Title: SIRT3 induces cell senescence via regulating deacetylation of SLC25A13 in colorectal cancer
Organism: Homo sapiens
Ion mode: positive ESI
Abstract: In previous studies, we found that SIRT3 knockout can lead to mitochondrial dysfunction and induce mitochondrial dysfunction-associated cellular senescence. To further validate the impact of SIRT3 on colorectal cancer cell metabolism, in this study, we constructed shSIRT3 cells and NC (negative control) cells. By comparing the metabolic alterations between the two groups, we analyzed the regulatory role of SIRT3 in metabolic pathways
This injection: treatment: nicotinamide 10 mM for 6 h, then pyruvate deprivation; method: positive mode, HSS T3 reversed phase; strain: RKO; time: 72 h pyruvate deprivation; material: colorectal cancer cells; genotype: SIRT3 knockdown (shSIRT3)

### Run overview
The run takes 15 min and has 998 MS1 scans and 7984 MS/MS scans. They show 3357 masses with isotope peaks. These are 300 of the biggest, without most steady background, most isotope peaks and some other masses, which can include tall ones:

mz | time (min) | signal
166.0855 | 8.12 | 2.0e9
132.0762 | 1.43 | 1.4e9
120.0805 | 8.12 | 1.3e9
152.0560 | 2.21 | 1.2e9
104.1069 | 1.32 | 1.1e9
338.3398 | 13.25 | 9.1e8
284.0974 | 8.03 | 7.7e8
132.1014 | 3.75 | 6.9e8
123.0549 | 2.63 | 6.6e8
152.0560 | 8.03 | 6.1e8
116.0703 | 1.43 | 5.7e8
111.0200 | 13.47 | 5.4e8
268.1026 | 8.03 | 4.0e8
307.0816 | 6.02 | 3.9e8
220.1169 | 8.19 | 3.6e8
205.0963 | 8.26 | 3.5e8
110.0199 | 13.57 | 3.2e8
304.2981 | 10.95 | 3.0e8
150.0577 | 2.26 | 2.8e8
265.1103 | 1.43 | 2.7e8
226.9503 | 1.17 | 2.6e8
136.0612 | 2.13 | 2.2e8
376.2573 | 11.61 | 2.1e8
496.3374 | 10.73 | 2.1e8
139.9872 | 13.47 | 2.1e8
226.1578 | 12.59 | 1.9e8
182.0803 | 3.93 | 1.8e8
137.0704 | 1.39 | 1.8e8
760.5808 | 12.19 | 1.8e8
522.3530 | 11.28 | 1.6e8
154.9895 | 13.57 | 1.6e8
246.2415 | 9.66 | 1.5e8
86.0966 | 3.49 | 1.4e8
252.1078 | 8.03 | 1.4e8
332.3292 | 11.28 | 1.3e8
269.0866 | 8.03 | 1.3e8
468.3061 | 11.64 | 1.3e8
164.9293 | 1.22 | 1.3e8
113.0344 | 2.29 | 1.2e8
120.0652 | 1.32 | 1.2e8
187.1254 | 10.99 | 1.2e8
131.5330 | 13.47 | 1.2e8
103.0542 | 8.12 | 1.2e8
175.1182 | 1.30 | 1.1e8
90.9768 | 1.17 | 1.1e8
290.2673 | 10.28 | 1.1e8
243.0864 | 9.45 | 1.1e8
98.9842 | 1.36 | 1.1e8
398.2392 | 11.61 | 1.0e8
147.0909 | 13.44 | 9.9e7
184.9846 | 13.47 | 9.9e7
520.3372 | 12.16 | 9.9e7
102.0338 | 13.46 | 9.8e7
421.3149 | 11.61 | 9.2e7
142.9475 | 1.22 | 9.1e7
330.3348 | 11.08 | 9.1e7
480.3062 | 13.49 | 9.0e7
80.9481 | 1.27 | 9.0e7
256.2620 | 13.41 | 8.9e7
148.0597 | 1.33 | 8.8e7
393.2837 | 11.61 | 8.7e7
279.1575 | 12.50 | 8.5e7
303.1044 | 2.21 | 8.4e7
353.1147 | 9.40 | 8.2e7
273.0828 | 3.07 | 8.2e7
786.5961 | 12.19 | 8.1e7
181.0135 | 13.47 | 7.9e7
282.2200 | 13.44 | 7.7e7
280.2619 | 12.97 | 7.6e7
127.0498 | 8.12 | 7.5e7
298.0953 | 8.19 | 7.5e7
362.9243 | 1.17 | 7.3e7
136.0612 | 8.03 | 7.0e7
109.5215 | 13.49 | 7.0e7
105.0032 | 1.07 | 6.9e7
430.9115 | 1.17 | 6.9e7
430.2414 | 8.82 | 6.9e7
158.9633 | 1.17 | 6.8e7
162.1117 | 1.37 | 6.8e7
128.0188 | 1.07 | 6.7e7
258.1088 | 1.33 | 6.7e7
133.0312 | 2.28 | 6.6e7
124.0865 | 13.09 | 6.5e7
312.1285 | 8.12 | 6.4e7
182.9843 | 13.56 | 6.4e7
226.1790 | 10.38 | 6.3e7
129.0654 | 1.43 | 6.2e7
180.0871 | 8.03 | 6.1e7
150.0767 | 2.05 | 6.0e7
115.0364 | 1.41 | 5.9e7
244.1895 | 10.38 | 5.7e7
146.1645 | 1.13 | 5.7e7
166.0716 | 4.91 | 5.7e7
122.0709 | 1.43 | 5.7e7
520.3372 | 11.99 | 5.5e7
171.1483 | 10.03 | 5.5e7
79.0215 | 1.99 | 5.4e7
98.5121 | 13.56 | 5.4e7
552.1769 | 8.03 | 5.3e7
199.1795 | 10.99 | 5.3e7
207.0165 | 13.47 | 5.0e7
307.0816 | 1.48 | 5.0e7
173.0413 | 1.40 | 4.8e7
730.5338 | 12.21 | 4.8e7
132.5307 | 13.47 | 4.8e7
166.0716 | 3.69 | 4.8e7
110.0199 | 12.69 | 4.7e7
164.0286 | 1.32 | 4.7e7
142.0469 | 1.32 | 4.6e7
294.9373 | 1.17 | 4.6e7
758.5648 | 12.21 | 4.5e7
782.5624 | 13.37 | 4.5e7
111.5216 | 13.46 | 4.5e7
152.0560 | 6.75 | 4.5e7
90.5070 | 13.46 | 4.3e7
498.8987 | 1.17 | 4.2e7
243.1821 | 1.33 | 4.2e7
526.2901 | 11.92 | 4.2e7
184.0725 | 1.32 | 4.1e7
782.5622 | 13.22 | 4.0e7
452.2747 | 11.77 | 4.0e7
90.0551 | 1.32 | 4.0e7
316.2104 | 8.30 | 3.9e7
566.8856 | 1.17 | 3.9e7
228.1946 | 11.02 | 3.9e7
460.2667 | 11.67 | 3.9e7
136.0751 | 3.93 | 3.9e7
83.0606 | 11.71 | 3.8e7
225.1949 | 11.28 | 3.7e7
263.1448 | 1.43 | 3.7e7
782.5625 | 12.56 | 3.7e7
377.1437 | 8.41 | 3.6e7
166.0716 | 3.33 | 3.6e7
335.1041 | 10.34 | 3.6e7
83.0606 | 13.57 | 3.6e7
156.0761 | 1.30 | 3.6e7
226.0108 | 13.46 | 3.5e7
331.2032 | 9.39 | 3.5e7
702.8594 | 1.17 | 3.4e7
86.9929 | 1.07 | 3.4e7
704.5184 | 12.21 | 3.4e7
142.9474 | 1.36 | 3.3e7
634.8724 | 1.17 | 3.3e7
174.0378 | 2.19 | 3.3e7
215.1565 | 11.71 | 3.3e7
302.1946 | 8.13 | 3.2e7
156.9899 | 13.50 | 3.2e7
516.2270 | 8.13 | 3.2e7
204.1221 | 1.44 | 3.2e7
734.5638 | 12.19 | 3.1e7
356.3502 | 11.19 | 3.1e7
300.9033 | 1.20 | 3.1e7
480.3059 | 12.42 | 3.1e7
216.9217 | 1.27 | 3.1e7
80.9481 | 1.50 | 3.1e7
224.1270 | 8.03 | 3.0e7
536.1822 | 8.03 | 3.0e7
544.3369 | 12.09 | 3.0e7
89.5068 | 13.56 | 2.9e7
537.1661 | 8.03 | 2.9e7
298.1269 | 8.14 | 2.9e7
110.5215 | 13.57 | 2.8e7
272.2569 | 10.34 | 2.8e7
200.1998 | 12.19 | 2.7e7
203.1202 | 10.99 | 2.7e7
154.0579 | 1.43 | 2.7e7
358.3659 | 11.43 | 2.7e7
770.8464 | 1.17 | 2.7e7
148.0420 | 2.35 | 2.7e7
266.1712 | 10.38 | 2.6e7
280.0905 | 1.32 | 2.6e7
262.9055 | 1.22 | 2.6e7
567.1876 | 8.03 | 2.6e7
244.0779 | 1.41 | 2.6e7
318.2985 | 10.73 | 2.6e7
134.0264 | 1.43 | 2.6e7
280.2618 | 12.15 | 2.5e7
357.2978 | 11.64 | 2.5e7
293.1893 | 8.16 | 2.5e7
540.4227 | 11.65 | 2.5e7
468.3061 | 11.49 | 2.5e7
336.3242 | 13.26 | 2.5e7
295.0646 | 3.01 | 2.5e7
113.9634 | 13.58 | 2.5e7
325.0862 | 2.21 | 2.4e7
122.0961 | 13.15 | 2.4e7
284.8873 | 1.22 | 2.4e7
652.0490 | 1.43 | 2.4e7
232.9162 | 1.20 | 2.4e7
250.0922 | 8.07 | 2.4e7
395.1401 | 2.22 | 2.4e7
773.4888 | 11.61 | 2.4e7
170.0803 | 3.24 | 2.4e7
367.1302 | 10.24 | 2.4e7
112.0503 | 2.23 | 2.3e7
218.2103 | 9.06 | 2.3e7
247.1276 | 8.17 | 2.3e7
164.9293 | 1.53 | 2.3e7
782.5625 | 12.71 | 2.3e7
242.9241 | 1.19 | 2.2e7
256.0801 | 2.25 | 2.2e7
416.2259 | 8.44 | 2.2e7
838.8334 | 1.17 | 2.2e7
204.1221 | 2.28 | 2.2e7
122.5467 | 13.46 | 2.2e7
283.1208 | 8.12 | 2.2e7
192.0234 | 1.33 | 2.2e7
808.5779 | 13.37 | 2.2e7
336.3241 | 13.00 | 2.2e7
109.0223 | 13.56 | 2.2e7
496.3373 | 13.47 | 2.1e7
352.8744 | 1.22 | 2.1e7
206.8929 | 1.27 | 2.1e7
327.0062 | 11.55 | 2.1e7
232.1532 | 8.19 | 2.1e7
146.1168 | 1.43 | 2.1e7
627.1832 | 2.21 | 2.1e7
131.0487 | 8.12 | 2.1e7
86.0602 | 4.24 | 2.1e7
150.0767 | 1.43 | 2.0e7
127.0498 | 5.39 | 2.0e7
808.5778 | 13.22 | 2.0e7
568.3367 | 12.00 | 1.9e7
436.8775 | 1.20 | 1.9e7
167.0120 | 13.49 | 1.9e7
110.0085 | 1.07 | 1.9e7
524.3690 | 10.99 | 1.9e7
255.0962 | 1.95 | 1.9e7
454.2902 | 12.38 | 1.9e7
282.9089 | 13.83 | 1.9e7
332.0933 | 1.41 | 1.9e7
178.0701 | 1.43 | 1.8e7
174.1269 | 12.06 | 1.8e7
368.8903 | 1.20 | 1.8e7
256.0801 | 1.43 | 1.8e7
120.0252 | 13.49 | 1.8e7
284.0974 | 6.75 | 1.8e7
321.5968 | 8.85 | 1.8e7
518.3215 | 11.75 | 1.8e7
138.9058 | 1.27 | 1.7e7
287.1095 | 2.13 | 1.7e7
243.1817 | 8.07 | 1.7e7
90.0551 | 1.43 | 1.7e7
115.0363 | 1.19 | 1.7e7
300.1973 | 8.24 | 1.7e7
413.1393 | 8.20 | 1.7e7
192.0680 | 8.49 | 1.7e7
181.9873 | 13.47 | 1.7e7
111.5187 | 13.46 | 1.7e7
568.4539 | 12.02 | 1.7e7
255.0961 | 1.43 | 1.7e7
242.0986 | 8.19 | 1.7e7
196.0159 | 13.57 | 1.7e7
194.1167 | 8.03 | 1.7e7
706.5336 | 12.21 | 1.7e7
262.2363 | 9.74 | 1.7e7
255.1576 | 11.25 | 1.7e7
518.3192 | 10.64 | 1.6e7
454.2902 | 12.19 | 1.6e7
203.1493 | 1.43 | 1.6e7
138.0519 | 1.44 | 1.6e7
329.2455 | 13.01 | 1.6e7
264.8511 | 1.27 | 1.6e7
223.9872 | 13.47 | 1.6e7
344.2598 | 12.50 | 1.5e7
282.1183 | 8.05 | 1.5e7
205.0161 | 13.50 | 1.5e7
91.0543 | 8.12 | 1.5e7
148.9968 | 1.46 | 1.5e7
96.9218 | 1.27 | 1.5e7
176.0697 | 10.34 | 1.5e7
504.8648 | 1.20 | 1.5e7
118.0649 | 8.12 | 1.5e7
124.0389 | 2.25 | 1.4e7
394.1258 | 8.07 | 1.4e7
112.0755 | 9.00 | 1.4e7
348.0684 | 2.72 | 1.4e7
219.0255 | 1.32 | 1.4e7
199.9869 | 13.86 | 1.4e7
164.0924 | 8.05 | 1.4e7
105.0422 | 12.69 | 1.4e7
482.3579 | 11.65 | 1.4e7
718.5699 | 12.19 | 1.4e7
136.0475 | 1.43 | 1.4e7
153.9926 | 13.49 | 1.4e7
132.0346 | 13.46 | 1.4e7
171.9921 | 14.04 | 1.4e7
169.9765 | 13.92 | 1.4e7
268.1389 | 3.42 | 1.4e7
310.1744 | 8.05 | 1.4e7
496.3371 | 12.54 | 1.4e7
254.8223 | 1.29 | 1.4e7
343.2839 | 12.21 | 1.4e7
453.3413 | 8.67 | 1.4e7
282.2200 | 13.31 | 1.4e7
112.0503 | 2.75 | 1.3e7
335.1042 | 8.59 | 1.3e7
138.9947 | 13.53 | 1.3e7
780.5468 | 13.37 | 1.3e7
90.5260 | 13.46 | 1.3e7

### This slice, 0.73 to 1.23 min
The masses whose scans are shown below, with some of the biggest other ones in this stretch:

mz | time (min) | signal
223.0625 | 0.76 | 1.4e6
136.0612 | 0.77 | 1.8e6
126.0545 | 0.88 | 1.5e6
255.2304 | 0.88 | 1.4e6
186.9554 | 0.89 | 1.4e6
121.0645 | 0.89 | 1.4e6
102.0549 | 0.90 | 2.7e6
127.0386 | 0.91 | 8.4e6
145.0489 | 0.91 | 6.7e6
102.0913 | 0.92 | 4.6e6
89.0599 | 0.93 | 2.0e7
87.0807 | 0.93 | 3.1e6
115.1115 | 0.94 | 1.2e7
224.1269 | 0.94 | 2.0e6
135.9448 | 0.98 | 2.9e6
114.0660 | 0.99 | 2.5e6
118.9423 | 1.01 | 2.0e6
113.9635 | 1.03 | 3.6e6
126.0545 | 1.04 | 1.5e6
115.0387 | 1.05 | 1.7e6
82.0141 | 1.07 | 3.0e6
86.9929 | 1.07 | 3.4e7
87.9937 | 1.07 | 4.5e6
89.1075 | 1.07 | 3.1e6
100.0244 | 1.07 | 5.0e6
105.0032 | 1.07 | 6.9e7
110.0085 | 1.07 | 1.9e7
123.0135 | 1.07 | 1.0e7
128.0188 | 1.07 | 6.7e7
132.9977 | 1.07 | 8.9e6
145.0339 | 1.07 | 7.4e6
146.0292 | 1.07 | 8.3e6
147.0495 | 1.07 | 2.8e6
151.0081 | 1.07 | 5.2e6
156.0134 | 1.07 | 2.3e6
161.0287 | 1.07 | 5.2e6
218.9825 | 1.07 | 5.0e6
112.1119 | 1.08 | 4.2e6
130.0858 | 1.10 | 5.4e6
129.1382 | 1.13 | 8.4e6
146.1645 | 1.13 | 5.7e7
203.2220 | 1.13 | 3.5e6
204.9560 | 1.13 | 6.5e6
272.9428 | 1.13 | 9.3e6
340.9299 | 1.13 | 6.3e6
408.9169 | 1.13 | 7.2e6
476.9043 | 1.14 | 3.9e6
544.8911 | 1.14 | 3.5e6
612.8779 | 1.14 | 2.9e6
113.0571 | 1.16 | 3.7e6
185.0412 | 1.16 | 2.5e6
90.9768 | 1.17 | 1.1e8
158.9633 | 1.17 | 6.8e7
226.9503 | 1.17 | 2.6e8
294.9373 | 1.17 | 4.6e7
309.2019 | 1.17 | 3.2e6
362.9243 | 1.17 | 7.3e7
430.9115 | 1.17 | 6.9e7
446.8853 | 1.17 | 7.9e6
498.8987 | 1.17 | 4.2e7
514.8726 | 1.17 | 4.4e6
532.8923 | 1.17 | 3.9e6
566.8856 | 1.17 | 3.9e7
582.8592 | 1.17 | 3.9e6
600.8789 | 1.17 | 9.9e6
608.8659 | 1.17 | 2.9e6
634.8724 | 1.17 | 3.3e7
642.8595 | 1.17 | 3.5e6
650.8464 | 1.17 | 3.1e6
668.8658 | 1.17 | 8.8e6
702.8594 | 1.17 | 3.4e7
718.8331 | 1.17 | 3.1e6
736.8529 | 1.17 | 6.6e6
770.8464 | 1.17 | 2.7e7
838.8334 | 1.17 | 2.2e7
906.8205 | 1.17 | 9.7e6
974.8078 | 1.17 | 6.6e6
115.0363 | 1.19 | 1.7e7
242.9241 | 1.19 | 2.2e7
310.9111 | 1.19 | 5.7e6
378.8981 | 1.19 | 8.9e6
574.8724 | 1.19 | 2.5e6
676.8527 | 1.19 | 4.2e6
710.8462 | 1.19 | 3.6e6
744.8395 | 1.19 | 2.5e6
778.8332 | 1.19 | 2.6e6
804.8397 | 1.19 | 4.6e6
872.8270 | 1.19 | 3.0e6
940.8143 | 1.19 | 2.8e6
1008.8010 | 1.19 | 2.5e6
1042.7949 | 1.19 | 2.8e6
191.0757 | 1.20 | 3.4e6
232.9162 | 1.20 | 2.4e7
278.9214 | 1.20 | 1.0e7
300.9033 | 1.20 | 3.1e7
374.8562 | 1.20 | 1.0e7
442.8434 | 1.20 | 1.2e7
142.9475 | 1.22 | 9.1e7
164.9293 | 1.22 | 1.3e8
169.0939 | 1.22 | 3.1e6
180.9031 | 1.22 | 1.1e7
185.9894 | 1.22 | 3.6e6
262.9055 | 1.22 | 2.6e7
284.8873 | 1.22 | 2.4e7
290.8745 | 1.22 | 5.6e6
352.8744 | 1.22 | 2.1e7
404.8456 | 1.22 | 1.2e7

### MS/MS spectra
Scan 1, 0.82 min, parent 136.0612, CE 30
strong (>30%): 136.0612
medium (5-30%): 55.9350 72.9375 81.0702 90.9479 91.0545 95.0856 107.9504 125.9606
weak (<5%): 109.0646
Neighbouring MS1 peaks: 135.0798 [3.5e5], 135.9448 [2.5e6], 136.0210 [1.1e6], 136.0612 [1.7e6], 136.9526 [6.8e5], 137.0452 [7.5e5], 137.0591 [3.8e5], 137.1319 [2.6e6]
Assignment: Tentative composition C5H6N5+. The spectrum may be mixed.

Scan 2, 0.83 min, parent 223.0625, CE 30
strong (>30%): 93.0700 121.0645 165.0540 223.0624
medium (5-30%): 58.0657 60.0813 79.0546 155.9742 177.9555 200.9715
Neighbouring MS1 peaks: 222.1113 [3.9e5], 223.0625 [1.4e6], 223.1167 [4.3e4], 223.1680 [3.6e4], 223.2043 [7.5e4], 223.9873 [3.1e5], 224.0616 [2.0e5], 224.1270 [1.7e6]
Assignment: Low-mass fragments fit 121.0645 C8H9O+, 93.0700 C7H9+, 79.0546 C6H7+.

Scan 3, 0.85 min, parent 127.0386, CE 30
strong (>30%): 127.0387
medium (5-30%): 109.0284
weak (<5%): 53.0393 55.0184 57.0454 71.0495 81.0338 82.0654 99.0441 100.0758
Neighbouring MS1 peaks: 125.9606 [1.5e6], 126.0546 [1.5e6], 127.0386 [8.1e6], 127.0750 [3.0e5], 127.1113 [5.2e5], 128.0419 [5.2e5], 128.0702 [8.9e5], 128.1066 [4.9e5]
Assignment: Ion formula C6H7O3+; adduct and structure open. Confidence 1.00.
Peak formulas, by exact mass: 127.0387 C6H7O3+ (precursor); 109.0284 C6H5O2+ (H2O lost); 99.0441 C5H7O2+ (CO lost); 81.0338 C5H5O+ (CH2O2 lost); 71.0495 C4H7O+ (C2O2 lost); 55.0184 C3H3O+ (C3H4O2 lost); 53.0393 C4H5+ (C2H2O3 lost)

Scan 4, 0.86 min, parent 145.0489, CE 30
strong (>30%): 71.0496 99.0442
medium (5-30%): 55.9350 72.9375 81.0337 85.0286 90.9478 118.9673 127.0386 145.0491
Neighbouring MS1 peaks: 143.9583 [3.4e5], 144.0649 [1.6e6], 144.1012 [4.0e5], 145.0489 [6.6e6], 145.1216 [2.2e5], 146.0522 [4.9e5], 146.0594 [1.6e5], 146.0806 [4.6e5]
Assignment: Ion formula C6H9O4+; adduct and structure open. Confidence 1.00.
Peak formulas, by exact mass: 145.0491 C6H9O4+ (precursor); 127.0386 C6H7O3+ (H2O lost); 99.0442 C5H7O2+ (CH2O2 lost); 85.0286 C4H5O2+ (C2H4O2 lost); 81.0337 C5H5O+ (CH2O2 + H2O lost); 71.0496 C4H7O+ (C2H2O3 lost)

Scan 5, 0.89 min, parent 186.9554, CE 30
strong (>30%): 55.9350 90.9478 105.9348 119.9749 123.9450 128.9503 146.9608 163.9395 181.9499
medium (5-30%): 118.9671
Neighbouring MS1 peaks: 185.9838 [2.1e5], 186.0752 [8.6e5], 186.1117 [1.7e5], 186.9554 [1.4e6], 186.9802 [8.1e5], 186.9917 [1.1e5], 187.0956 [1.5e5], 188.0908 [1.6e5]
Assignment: Likely inorganic or metal-containing ion. Confidence 0.80. The spectrum may be mixed.

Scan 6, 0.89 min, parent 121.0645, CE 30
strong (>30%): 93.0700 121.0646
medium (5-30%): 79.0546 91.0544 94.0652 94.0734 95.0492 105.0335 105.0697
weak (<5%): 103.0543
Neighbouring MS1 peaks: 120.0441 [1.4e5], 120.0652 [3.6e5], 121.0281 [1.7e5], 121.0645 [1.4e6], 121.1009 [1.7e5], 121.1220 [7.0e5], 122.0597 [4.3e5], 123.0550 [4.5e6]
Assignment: Ion formula C8H9O+; adduct and structure open. Confidence 1.00. Likely class: Benzene and substituted derivatives.
Peak formulas, by exact mass: 121.0646 C8H9O+ (precursor); 105.0335 C7H5O+ (CH4 lost); 103.0543 C8H7+ (H2O lost); 95.0492 C6H7O+ (C2H2 lost); 93.0700 C7H9+ (CO lost); 91.0544 C7H7+ (CH2O lost); 79.0546 C6H7+ (C2H2O lost)

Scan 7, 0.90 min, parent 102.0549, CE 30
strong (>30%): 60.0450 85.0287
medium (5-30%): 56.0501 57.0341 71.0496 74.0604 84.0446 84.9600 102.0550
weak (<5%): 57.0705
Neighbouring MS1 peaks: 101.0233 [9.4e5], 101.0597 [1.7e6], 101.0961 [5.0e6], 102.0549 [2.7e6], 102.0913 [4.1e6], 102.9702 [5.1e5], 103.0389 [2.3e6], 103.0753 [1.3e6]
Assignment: Ion formula C4H8NO2+; adduct and structure open. Confidence 0.99.
Peak formulas, by exact mass: 102.0550 C4H8NO2+ (precursor); 85.0287 C4H5O2+ (NH3 lost); 84.0446 C4H6NO+ (H2O lost); 74.0604 C3H8NO+ (CO lost); 60.0450 C2H6NO+ (C2H2O lost); 57.0341 C3H5O+ (CH3NO lost); 56.0501 C3H6N+ (CH2O2 lost)

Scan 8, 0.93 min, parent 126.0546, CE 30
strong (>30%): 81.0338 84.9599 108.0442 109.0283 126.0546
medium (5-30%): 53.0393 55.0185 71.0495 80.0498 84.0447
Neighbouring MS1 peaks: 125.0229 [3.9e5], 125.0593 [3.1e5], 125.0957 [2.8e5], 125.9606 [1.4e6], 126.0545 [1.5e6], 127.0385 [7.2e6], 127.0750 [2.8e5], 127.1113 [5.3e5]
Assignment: Ion formula C6H8NO2+; adduct and structure open. Confidence 0.99.
Peak formulas, by exact mass: 126.0546 C6H8NO2+ (precursor); 109.0283 C6H5O2+ (NH3 lost); 108.0442 C6H6NO+ (H2O lost); 84.0447 C4H6NO+ (C2H2O lost); 81.0338 C5H5O+ (CH3NO lost); 80.0498 C5H6N+ (CH2O2 lost); 71.0495 C4H7O+ (C2HNO lost); 55.0185 C3H3O+ (C3H5NO lost); 53.0393 C4H5+ (C2H3NO2 lost)

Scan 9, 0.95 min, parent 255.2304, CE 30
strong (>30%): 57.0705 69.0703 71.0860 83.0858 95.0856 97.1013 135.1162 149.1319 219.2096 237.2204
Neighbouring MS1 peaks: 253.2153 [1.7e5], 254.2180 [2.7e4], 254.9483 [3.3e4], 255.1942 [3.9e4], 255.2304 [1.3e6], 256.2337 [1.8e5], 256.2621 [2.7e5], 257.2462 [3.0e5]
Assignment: Ion formula C16H31O2+; adduct and structure open. Confidence 1.00.
Peak formulas, by exact mass: 237.2204 C16H29O+ (H2O lost); 219.2096 C16H27+ (2 H2O lost); 135.1162 C10H15+; 97.1013 C7H13+; 95.0856 C7H11+; 83.0858 C6H11+; 71.0860 C5H11+; 69.0703 C5H9+; 57.0705 C4H9+

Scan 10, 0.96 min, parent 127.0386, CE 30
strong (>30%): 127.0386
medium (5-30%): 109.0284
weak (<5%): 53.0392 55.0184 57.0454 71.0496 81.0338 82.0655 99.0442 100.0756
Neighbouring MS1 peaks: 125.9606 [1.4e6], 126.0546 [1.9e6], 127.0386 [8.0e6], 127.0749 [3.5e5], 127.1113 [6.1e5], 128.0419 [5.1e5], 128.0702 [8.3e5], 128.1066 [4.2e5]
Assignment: Ion formula C6H7O3+; adduct and structure open. Confidence 1.00.
Peak formulas, by exact mass: 127.0386 C6H7O3+ (precursor); 109.0284 C6H5O2+ (H2O lost); 99.0442 C5H7O2+ (CO lost); 81.0338 C5H5O+ (CH2O2 lost); 71.0496 C4H7O+ (C2O2 lost); 55.0184 C3H3O+ (C3H4O2 lost); 53.0392 C4H5+ (C2H2O3 lost)

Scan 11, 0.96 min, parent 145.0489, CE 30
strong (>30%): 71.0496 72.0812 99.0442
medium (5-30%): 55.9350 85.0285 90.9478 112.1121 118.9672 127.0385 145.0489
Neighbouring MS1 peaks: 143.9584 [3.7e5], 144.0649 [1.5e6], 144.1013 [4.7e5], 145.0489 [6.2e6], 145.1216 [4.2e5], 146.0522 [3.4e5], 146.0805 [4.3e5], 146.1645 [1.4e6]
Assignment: Ion formula C6H9O4+; adduct and structure open. Confidence 1.00.
Peak formulas, by exact mass: 145.0489 C6H9O4+ (precursor); 127.0385 C6H7O3+ (H2O lost); 99.0442 C5H7O2+ (CH2O2 lost); 85.0285 C4H5O2+ (C2H4O2 lost); 71.0496 C4H7O+ (C2H2O3 lost)

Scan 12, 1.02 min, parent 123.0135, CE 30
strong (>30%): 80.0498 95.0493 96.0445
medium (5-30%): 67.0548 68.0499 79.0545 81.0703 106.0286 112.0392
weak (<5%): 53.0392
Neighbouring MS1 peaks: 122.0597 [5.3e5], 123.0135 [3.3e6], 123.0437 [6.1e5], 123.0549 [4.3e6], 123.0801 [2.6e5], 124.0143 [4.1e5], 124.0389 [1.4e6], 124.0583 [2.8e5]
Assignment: Unknown. The spectrum may be mixed.

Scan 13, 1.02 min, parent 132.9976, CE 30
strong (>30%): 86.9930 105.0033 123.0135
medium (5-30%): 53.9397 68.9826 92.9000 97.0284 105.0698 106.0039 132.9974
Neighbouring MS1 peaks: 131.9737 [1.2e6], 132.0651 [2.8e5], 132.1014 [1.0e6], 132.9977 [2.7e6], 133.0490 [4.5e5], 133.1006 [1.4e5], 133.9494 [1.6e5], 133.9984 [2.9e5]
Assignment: Reads as magnesium adduct ion (MgC2H5O5+). Confidence 0.64.

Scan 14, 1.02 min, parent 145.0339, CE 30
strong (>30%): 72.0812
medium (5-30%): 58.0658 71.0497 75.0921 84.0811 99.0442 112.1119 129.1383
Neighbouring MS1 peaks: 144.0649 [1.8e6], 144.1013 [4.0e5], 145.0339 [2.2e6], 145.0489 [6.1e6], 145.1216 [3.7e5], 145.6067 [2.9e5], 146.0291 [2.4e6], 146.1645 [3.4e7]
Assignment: Low-mass fragments fit 99.0442 C5H7O2+. The spectrum may be mixed.

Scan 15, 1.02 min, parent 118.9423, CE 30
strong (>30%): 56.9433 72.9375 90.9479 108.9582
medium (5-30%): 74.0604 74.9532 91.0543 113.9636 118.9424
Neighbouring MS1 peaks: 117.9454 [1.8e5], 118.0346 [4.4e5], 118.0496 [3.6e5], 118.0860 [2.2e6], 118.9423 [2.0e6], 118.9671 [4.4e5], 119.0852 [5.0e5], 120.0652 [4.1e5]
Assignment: Likely inorganic or metal-containing ion. Confidence 0.80.

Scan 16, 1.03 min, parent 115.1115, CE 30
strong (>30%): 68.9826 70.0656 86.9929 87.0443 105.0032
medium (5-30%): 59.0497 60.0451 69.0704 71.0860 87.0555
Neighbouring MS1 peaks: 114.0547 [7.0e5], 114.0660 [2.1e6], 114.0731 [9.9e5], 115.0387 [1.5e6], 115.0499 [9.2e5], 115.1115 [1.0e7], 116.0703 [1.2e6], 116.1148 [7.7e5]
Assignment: Losses from the precursor: C2H6O to 69.0704, C4H8 to 59.0497. Low-mass fragments fit 71.0860 C5H11+, 70.0656 C4H8N+, 69.0704 C5H9+.

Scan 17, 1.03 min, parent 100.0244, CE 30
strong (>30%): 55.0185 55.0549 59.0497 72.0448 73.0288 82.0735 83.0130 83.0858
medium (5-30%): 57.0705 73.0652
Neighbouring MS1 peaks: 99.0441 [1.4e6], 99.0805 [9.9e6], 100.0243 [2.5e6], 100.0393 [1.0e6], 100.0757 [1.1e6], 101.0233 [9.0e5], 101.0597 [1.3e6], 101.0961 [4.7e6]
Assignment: No confident match or formula. The spectrum may be mixed.

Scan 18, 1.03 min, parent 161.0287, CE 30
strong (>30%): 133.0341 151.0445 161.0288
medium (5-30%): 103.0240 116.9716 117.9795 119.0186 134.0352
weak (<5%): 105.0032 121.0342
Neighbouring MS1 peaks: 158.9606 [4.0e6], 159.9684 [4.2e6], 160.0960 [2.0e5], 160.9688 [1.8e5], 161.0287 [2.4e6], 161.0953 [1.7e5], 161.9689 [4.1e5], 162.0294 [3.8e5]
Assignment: Reads as magnesium adduct ion (MgC4H9O5+). Confidence 0.71.

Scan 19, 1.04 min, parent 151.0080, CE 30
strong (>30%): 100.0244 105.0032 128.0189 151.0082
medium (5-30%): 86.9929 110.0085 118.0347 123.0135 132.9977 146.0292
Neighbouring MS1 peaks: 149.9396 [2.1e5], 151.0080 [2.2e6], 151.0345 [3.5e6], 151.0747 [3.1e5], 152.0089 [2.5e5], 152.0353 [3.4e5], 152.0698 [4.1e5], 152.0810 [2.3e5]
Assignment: Reads as magnesium adduct ion (MgC3H6NO3Na+). Confidence 0.81. The spectrum may be mixed.

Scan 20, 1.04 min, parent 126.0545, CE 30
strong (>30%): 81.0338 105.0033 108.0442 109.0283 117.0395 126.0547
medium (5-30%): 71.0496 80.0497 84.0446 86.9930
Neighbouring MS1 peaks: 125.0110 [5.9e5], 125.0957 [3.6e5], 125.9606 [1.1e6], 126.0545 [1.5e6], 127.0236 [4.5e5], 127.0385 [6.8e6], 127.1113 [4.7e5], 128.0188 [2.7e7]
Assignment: Tentative composition C6H8NO2+. Confidence 0.54. The spectrum may be mixed.
Peak formulas, by exact mass: 126.0547 C6H8NO2+ (precursor); 109.0283 C6H5O2+ (NH3 lost); 108.0442 C6H6NO+ (H2O lost); 84.0446 C4H6NO+ (C2H2O lost); 81.0338 C5H5O+ (CH3NO lost); 80.0497 C5H6N+ (CH2O2 lost); 71.0496 C4H7O+ (C2HNO lost)

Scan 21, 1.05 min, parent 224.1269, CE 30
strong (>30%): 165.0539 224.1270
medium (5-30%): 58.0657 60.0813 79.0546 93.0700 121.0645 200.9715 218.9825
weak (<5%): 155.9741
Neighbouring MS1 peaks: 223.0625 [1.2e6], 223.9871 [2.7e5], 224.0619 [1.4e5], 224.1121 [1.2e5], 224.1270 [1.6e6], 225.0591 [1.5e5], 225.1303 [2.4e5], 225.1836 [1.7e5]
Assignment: Ion formula C12H18NO3+; adduct and structure open. Confidence 1.00.
Peak formulas, by exact mass: 224.1270 C12H18NO3+ (precursor); 165.0539 C9H9O3+ (C3H9N lost); 121.0645 C8H9O+; 93.0700 C7H9+; 79.0546 C6H7+; 60.0813 C3H10N+; 58.0657 C3H8N+

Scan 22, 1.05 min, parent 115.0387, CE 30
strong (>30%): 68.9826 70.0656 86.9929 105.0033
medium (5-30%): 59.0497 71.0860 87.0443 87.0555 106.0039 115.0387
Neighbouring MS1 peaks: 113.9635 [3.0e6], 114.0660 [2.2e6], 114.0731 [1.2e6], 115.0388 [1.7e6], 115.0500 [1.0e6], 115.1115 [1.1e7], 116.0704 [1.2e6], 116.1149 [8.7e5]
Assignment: Low-mass fragments fit 87.0443 C4H7O2+. The spectrum may be mixed.

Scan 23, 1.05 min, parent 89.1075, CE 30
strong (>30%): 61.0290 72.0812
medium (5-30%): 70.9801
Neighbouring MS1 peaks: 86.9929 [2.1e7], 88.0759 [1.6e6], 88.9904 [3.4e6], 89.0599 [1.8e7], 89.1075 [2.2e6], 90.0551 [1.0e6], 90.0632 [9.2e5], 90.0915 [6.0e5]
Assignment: Losses from the precursor: NH3 to 72.0812. Low-mass fragments fit 72.0812 C4H10N+. The spectrum may be mixed.

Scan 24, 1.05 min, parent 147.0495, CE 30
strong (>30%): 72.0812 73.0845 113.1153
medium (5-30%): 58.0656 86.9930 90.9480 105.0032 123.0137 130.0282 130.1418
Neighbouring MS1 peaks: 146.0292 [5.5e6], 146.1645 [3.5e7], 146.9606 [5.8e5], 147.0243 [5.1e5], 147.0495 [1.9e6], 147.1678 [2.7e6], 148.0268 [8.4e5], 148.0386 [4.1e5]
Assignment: No confident match or formula. The spectrum may be mixed.

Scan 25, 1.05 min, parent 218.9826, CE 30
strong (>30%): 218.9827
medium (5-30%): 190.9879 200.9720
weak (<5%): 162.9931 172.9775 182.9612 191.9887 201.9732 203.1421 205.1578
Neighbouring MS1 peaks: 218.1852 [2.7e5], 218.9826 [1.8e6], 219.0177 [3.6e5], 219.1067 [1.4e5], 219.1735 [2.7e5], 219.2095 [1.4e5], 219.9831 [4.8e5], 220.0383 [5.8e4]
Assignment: Losses from the precursor: H2O to 200.9720, CO to 190.9879, 2 H2O to 182.9612.

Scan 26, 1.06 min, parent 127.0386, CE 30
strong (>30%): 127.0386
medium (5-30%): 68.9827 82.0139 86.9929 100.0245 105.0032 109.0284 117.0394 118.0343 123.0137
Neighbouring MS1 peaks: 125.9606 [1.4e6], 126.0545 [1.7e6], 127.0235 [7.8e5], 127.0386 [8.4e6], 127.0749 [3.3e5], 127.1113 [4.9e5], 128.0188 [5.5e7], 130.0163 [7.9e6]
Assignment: Tentative composition C6H7O3+.

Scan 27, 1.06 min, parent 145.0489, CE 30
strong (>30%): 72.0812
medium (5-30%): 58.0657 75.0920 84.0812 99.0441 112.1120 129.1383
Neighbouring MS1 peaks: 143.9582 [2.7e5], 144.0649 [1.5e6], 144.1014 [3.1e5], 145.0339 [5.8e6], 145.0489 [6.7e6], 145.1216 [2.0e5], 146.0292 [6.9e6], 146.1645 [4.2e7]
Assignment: Ion formula C6H9O4+; adduct and structure open. This scan alone may not settle the call. Much of the strong signal is not assigned to this ion.

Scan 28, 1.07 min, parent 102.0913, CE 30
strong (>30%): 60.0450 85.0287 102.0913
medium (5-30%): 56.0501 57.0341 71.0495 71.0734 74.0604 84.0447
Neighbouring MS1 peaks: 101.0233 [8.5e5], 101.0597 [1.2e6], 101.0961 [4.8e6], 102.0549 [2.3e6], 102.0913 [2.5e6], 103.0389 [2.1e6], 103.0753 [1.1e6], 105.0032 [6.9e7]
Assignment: Ion formula C5H12NO+; adduct and structure open. Confidence 0.90.
Peak formulas, by exact mass: 102.0913 C5H12NO+ (precursor); 74.0604 C3H8NO+ (C2H4 lost); 71.0495 C4H7O+ (CH5N lost); 60.0450 C2H6NO+ (C3H6 lost); 57.0341 C3H5O+ (C2H7N lost); 56.0501 C3H6N+ (C2H6O lost)

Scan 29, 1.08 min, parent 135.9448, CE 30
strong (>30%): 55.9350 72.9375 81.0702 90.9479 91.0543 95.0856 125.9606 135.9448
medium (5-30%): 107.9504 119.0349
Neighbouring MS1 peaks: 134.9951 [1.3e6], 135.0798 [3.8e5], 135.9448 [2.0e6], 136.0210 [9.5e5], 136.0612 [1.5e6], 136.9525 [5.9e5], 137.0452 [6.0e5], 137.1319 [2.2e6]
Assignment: Likely inorganic or metal-containing ion. Confidence 0.80. The spectrum may be mixed.

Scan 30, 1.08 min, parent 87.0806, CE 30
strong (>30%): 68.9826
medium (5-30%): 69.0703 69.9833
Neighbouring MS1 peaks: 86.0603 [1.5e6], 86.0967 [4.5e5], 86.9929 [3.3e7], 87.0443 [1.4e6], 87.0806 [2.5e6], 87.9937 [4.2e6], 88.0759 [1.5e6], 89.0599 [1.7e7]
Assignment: Low-mass fragments fit 69.0703 C5H9+. The spectrum may be mixed.

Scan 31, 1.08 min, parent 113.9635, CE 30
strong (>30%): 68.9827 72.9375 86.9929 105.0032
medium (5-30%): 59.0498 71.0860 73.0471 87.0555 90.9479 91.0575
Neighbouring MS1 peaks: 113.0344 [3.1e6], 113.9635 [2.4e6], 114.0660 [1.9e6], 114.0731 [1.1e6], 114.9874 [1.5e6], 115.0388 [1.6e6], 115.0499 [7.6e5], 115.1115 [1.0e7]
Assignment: Reads as iron adduct ion (FeC2H4NO+). This scan alone may not settle the call. Confidence 0.95. The spectrum may be mixed.

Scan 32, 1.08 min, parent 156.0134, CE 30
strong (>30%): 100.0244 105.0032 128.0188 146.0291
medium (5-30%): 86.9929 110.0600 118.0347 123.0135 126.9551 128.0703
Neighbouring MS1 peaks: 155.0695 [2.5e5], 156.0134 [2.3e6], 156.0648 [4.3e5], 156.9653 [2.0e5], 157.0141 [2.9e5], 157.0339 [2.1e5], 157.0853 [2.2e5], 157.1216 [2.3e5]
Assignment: Reads as magnesium adduct ion (MgC4H6NO4+). Confidence 0.80.

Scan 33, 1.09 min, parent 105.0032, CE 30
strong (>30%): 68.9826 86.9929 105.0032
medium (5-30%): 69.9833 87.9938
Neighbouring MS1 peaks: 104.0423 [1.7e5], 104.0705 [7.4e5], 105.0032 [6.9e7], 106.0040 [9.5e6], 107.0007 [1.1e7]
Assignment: Losses from the precursor: H2O to 86.9929, 2 H2O to 68.9826.

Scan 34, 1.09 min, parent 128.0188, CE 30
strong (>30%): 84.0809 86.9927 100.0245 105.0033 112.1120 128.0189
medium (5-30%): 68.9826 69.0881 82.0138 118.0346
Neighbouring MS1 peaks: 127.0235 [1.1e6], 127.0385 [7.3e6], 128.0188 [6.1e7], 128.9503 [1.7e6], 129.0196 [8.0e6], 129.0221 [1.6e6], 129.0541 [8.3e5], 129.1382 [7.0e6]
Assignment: Reads as magnesium adduct ion (MgC3H6NO3+). Confidence 0.86.

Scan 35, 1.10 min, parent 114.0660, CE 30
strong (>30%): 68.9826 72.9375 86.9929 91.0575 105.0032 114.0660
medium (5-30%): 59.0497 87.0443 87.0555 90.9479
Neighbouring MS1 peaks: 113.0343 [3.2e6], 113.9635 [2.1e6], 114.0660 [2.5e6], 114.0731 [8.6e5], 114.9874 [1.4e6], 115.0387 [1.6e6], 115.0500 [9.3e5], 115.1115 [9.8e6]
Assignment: Tentative composition C4H8N3O+. The call may need more than this one scan. Much of the strong signal is not assigned to this ion. The spectrum may be mixed.

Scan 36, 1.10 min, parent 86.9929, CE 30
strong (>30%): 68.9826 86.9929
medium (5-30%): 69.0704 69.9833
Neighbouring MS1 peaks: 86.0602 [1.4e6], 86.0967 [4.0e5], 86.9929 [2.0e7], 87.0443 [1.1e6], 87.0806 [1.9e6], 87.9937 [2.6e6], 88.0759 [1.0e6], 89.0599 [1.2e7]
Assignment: Losses from the precursor: H2O to 68.9826.

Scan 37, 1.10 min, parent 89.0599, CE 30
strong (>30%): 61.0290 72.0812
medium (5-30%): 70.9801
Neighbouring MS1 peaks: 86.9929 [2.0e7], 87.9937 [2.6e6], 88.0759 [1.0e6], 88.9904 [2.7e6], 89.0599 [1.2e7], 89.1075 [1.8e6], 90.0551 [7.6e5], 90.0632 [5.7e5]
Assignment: C4H9O2+; most likely C4H8O2 as [M+H]+. No structure assigned. Confidence 0.72.
Peak formulas, by exact mass: 61.0290 C2H5O2+ (C2H4 lost)
Possible structures for C4H8O2 [M+H]+ (probability): Ethyl acetate, CCOC(C)=O, p=0.41; 2-methoxy-3-methyloxirane, COC1OC1C, p=0.05; 2-methyloxetan-2-ol, CC1(O)CCO1, p=0.04; not listed, p=0.50

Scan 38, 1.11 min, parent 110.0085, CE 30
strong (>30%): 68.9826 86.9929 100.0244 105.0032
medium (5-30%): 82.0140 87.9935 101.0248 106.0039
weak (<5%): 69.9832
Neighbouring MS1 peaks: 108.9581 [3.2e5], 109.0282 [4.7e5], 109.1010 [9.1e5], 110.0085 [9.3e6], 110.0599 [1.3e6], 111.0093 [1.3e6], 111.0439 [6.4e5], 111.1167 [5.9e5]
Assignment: Reads as magnesium adduct ion (MgC3H4NO2+). Confidence 0.96.

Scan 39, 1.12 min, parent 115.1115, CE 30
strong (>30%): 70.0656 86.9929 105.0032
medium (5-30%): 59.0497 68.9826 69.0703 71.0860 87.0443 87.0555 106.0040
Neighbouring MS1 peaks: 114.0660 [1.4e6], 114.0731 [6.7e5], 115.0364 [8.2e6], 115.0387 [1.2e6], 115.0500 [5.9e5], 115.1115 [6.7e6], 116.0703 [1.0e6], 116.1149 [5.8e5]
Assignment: Low-mass fragments fit 71.0860 C5H11+, 70.0656 C4H8N+, 69.0703 C5H9+. The spectrum may be mixed.

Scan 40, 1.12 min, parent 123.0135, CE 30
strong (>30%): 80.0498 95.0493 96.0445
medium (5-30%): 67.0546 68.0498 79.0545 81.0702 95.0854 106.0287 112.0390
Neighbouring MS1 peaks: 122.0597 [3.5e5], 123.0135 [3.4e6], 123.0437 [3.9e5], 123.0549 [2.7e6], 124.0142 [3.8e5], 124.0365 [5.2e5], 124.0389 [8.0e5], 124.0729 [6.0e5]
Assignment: No annotation. The spectrum may be mixed.

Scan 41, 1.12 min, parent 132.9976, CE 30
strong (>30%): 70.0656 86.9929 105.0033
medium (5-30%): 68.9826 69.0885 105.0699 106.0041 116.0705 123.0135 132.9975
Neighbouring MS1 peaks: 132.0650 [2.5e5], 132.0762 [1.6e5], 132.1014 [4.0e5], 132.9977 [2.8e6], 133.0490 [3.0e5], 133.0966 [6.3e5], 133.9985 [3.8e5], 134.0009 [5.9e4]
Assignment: Reads as magnesium adduct ion (MgC2H5O5+). Confidence 0.77.

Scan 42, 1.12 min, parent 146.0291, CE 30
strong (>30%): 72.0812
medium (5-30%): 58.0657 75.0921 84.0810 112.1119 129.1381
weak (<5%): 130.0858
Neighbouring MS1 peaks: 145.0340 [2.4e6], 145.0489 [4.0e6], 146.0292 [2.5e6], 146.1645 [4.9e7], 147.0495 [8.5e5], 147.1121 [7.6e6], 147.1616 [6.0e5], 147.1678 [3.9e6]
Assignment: Unknown. The spectrum may be mixed.

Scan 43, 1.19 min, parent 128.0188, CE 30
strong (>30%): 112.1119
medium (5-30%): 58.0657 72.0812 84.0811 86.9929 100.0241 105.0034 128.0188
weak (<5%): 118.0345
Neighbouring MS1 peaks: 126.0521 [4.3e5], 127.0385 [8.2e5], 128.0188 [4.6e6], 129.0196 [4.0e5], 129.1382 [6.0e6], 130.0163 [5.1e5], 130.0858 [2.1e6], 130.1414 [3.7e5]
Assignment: Reads as magnesium adduct ion (MgC3H6NO3+). This scan alone may not settle the call. Confidence 0.84.

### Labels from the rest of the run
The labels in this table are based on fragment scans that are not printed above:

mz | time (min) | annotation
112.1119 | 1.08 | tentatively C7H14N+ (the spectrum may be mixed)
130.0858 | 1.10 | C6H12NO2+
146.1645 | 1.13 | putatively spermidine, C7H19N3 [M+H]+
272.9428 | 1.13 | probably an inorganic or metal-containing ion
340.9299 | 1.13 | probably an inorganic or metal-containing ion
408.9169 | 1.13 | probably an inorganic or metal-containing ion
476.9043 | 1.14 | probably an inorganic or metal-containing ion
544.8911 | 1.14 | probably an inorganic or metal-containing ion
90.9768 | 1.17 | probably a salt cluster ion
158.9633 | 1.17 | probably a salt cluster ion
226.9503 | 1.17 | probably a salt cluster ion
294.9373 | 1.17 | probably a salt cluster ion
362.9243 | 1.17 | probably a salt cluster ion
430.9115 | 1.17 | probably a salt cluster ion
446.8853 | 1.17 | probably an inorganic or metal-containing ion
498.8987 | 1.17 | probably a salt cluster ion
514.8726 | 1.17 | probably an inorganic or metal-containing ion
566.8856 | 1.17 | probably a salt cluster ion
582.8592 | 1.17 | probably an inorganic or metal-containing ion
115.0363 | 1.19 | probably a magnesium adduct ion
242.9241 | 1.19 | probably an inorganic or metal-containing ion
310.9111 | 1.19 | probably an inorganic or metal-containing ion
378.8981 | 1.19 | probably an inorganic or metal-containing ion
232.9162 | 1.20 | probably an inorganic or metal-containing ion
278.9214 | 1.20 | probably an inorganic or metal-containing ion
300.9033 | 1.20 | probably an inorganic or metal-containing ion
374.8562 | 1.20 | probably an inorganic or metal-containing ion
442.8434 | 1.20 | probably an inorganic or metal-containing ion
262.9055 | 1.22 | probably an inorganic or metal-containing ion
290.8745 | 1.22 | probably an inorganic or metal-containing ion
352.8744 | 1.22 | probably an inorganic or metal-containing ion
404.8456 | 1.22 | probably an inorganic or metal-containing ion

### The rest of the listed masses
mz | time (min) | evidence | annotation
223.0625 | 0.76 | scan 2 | unassigned
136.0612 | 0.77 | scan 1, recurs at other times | tentatively C5H6N5+ (the spectrum may be mixed) (perhaps background, or a peak's tail)
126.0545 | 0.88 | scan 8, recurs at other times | C6H8NO2+ (perhaps background, or a peak's tail)
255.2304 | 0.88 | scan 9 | C16H31O2+
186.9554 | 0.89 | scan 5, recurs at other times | probably an inorganic or metal-containing ion (perhaps background, or a peak's tail)
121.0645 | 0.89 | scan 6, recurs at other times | C8H9O+ (perhaps background, or a peak's tail)
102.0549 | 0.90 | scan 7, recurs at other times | C4H8NO2+ (perhaps background, or a peak's tail)
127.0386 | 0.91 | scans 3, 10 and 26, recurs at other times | C6H7O3+ (perhaps background, or a peak's tail)
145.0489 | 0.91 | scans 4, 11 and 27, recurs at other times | C6H9O4+ (perhaps background, or a peak's tail)
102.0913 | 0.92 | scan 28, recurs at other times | C5H12NO+ (perhaps background, or a peak's tail)
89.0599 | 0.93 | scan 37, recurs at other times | probably C4H8O2 [M+H]+ (perhaps background, or a peak's tail)
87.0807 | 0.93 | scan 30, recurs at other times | unassigned (perhaps background, or a peak's tail)
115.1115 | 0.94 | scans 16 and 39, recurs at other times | unassigned (perhaps background, or a peak's tail)
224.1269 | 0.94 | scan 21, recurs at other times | C12H18NO3+ (perhaps background, or a peak's tail)
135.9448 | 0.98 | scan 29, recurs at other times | probably an inorganic or metal-containing ion (perhaps background, or a peak's tail)
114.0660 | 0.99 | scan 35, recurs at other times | tentatively C4H8N3O+ (the spectrum may be mixed) (perhaps background, or a peak's tail)
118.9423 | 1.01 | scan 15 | probably an inorganic or metal-containing ion
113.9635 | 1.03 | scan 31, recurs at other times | probably an iron adduct ion (perhaps background, or a peak's tail)
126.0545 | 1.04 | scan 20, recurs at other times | tentatively C6H8NO2+ (the spectrum may be mixed) (perhaps background, or a peak's tail)
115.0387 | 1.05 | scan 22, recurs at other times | unassigned (perhaps background, or a peak's tail)
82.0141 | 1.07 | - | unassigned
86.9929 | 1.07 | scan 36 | unassigned
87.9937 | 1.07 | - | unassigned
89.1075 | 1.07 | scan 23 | unassigned
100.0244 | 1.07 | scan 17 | unassigned
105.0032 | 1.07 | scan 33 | unassigned
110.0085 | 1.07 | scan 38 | probably a magnesium adduct ion
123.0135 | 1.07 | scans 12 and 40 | unassigned
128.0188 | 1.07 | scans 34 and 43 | probably a magnesium adduct ion
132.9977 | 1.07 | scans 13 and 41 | probably a magnesium adduct ion
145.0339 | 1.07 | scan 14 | unassigned
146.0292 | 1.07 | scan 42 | unassigned
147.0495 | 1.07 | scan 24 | unassigned
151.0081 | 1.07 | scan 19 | probably a magnesium adduct ion
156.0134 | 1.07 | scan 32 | probably a magnesium adduct ion
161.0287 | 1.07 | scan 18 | probably a magnesium adduct ion
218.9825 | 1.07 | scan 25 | unassigned
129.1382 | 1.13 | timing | probably [M+H-NH3]+ of the molecule that gives 146.1645 (putatively spermidine)
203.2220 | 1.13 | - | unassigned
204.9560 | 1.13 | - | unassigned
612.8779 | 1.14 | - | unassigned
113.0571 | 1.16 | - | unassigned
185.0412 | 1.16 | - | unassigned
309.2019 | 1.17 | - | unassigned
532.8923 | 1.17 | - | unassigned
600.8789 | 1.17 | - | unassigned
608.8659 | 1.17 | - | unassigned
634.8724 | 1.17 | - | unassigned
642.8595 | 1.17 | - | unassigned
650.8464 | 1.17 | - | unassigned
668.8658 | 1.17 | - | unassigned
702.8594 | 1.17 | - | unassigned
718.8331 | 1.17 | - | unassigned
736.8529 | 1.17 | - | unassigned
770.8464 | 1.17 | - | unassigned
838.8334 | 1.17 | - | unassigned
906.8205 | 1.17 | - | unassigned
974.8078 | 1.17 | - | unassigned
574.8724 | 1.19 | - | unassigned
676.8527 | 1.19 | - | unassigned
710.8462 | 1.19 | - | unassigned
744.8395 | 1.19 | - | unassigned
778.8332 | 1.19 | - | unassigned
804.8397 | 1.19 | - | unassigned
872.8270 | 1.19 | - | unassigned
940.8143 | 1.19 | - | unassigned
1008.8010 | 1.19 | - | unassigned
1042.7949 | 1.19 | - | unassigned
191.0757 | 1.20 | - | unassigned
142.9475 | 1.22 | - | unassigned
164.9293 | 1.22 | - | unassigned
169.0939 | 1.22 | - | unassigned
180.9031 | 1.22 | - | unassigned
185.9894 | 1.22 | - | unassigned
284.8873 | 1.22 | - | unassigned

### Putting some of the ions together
- At 1.13 min, 2 masses probably come from one molecule, putatively spermidine (C7H19N3): 146.1645 [M+H]+ and 129.1382 [M+H-NH3]+.